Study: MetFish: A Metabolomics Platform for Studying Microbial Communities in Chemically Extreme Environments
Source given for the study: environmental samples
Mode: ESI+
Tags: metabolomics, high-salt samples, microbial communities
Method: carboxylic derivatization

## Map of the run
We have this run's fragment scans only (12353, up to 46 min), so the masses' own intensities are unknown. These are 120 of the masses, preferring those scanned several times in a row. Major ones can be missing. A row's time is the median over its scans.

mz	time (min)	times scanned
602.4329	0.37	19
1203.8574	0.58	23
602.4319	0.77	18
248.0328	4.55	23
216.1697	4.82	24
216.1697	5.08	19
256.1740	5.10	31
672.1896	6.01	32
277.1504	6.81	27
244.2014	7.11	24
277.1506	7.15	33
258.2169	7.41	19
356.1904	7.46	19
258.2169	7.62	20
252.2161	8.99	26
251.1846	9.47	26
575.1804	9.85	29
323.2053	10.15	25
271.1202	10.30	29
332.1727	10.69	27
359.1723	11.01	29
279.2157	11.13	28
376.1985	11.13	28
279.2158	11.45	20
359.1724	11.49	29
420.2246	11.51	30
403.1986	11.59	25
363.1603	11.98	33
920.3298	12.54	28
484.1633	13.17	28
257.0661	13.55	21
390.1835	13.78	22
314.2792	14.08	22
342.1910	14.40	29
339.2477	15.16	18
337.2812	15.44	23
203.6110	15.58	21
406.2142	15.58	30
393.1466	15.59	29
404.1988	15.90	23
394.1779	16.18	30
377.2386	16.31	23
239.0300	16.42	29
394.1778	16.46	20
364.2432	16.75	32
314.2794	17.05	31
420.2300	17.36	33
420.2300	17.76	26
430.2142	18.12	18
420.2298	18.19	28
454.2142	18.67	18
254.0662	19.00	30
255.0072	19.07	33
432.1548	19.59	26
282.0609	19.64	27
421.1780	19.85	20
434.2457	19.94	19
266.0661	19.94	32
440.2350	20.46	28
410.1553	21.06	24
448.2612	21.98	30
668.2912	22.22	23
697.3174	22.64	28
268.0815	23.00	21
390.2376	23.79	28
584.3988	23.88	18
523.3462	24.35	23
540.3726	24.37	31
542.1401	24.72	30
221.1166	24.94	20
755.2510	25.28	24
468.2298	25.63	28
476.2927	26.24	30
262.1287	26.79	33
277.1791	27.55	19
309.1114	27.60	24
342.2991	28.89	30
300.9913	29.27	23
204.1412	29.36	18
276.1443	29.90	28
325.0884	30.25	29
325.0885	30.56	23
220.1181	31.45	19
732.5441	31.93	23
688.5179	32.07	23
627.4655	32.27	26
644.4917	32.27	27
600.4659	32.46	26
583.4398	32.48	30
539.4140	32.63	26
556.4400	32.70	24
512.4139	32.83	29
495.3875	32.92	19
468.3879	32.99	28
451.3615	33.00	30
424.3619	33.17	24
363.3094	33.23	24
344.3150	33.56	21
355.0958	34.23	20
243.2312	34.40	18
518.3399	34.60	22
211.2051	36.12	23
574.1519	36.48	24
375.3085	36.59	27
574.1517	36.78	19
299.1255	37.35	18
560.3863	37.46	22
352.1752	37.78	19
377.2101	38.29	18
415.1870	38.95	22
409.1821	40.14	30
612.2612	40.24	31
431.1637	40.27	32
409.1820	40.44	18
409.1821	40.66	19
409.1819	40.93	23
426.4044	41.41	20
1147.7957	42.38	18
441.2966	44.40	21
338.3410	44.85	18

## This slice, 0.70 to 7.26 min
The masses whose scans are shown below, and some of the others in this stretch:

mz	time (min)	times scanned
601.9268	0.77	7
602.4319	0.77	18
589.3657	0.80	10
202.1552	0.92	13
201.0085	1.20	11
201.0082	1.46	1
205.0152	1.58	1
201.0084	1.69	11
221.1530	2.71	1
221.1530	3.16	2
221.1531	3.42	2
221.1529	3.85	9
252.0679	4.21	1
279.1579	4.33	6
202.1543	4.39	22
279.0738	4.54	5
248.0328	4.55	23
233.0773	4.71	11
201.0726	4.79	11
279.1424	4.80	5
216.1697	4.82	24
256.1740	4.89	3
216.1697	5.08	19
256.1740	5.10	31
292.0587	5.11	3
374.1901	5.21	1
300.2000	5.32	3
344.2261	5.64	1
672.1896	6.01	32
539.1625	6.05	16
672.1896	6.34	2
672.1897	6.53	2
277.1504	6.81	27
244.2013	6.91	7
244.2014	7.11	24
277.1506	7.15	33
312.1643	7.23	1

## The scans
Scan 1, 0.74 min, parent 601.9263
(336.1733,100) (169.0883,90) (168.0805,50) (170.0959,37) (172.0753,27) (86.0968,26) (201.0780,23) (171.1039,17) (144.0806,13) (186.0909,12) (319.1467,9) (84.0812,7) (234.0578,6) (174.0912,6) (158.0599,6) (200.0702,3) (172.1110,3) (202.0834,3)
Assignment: By mass alone: 158.0599 C10H8NO+, 86.0968 C5H12N+, 84.0812 C5H10N+. No formula scored well. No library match.

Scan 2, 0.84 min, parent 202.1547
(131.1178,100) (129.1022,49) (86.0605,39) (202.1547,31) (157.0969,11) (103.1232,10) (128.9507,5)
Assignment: Mass differences fit C2H7N to 157.0969. C9H20N3O2+; most likely C9H19N3O2 as [M+H]+. No structure assigned. Estimated probability 0.74.
Possible structures for C9H19N3O2 [M+H]+ (probability):
- 0.25 N-[3-(dimethylamino)propyl]-N-(ethylcarbamoyl)formamide, CCNC(=O)N(C=O)CCCN(C)C
- 0.75 none of these

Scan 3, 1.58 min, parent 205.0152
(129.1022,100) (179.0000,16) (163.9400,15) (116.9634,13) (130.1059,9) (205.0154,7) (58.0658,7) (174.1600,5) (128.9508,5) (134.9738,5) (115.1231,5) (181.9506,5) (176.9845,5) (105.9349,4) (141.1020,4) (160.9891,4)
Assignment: No formula scored well. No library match.

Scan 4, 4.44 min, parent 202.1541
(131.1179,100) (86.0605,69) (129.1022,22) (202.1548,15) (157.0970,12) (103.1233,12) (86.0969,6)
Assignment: Mass differences fit C2H7N to 157.0970. C9H20N3O2+; most likely C9H19N3O2 as [M+H]+. No structure assigned. Estimated probability 0.75.
Possible structures for C9H19N3O2 [M+H]+ (probability):
- 0.25 N-[3-(dimethylamino)propyl]-N-(ethylcarbamoyl)formamide, CCNC(=O)N(C=O)CCCN(C)C
- 0.75 none of these

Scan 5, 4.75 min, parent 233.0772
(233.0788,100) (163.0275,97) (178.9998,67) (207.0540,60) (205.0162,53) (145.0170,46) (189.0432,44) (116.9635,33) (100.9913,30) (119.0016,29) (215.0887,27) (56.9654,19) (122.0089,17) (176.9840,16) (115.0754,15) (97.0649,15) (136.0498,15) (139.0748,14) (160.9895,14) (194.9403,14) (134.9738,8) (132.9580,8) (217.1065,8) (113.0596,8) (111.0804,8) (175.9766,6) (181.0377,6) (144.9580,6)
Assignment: The ion is C11H14NaO4+. This ion alone may not settle the call. Much of the strong signal is not assigned to this ion.

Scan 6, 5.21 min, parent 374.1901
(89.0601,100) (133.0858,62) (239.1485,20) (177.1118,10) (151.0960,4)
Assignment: By mass alone: 133.0858 C6H13O3+, 89.0601 C4H9O2+. Commonly read as 133.0858 (polyethylene glycol unit), 89.0601 (polyethylene glycol unit), though other structures fit. No formula scored well. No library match.

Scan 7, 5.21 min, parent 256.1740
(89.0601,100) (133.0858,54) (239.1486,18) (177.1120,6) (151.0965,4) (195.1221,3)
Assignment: [M+NH4]+ of C10H22O6: pentaethylene glycol, OCCOCCOCCOCCOCCO. Estimated probability 0.91.
Possible structures for C10H22O6 [M+NH4]+ (probability):
- 0.91 pentaethylene glycol, OCCOCCOCCOCCOCCO
- 0.09 none of these

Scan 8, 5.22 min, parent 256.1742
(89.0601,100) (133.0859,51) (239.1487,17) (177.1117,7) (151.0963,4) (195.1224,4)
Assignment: [M+NH4]+ of C10H22O6: pentaethylene glycol, OCCOCCOCCOCCOCCO. Estimated probability 0.91. Likely class: Organooxygen compounds.
Possible structures for C10H22O6 [M+NH4]+ (probability):
- 0.91 pentaethylene glycol, OCCOCCOCCOCCOCCO
- 0.09 none of these

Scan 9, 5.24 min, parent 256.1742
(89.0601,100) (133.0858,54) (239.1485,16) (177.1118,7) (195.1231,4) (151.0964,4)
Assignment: Peaks explained: 133.0858 C6H13O3+, 89.0601 C4H9O2+. [M+NH4]+ of C10H22O6: pentaethylene glycol, OCCOCCOCCOCCOCCO. Estimated probability 0.91. Likely class: Organooxygen compounds.
Possible structures for C10H22O6 [M+NH4]+ (probability):
- 0.91 pentaethylene glycol, OCCOCCOCCOCCOCCO
- 0.09 none of these

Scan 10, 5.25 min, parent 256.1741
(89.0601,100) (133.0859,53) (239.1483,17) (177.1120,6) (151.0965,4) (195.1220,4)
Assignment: [M+NH4]+ of C10H22O6: pentaethylene glycol, OCCOCCOCCOCCOCCO. Estimated probability 0.91.
Possible structures for C10H22O6 [M+NH4]+ (probability):
- 0.91 pentaethylene glycol, OCCOCCOCCOCCOCCO
- 0.09 none of these

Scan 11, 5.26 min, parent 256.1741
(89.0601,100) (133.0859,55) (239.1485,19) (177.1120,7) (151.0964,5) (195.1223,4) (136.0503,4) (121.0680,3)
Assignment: [M+NH4]+ of C10H22O6: pentaethylene glycol, OCCOCCOCCOCCOCCO. Estimated probability 0.91.
Possible structures for C10H22O6 [M+NH4]+ (probability):
- 0.91 pentaethylene glycol, OCCOCCOCCOCCOCCO
- 0.09 none of these

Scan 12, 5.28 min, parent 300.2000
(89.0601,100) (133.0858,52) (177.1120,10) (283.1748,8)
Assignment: [M+NH4]+ of C12H26O7: Hexaethylene glycol, OCCOCCOCCOCCOCCOCCO. Estimated probability 0.94.
Possible structures for C12H26O7 [M+NH4]+ (probability):
- 0.94 Hexaethylene glycol, OCCOCCOCCOCCOCCOCCO
- 0.06 none of these

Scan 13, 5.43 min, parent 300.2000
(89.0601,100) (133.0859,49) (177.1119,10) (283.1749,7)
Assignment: Formula C12H26O7, ion [M+NH4]+. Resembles Hexaethylene glycol (OCCOCCOCCOCCOCCOCCO) but not peak for peak; possibly an isomer.

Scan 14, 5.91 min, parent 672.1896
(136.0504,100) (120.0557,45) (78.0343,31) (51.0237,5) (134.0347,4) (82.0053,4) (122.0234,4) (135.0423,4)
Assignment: Ion C32H25F3N9O5+; neutral C32H24F3N9O5, RDBE 24; structure open.

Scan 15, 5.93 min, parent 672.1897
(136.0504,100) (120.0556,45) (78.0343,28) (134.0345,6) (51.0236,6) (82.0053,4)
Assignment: Level 4: C33H28F2N7O5P | [M+H]+.

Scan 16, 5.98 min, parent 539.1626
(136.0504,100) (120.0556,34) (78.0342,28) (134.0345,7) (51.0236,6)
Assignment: Formula C23H21F2N10O2P ([M+H]+), rings plus double bonds: 18. No structure assigned.

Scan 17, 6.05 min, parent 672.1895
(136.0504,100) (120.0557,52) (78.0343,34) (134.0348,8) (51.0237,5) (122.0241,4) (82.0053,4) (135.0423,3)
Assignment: Tentative formulas, best first: C34H29ClF2N7O4+, score 0.51; C25H31FN7O14+, score 0.49. If right, neutral C34H28ClF2N7O4, [M+H]+. Under C34H29ClF2N7O4+: peaks explained: 136.0504 C6H6N3O+, 134.0348 C6H4N3O+, 120.0557 C6H6N3+, 82.0053 CH5ClNO+. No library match.

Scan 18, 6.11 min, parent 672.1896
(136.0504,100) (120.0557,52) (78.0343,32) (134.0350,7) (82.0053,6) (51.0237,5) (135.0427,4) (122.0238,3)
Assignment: Best formula C34H28ClF2N7O4 as [M+H]+; not identified further.

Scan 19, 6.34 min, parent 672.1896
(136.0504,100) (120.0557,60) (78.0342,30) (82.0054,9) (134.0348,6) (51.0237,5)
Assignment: Level 4: C25H30FN7O14 | [M+H]+.

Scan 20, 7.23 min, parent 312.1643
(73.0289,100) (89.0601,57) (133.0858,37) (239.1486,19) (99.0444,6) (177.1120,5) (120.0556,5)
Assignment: Peaks explained: 133.0858 C6H13O3+, 89.0601 C4H9O2+, 73.0289 C3H5O2+. C12H26NO8+; most likely C12H22O8 as [M+NH4]+. No structure assigned. Estimated probability 0.73. Likely class: Carboxylic acids and derivatives.
Possible structures for C12H22O8 [M+NH4]+ (probability):
- 0.18 O=COCCOCCOCCOCCOCCOC=O (in silico)
- 0.82 none of these

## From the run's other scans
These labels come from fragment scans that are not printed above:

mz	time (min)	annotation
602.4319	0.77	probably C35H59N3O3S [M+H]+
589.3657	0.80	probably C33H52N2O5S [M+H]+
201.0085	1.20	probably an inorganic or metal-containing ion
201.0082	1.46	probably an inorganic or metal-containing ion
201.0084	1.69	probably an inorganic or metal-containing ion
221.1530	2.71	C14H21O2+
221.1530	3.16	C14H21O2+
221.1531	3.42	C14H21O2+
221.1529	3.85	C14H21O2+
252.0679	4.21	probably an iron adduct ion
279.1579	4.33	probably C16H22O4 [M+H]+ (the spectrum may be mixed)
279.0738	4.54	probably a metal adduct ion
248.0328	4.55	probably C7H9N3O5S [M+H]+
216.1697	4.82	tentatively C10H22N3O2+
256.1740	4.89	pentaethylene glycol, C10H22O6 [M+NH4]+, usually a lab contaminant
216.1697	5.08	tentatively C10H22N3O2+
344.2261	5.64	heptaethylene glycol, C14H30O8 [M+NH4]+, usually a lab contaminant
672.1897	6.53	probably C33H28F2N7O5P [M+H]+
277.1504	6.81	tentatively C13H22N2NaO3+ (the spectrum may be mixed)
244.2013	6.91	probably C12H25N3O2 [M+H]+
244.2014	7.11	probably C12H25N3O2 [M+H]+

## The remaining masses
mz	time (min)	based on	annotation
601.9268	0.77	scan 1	unknown
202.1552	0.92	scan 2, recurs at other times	probably C9H19N3O2 [M+H]+ (perhaps background, or a peak's tail)
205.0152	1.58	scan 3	unknown
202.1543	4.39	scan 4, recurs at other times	probably C9H19N3O2 [M+H]+ (perhaps background, or a peak's tail)
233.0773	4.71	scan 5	probably C11H14NaO4+ (the spectrum may be mixed)
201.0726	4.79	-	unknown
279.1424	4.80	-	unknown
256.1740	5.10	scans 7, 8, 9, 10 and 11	pentaethylene glycol, C10H22O6 [M+NH4]+, usually a lab contaminant
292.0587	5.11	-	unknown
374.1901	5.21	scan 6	unknown
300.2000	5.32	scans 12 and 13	Hexaethylene glycol, C12H26O7 [M+NH4]+, usually a lab contaminant
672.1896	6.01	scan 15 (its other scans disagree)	probably C33H28F2N7O5P [M+H]+
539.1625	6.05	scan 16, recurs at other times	probably C23H21F2N10O2P [M+H]+ (perhaps background, or a peak's tail)
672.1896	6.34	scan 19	probably C25H30FN7O14 [M+H]+
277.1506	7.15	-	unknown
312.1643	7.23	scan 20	probably C12H22O8 [M+NH4]+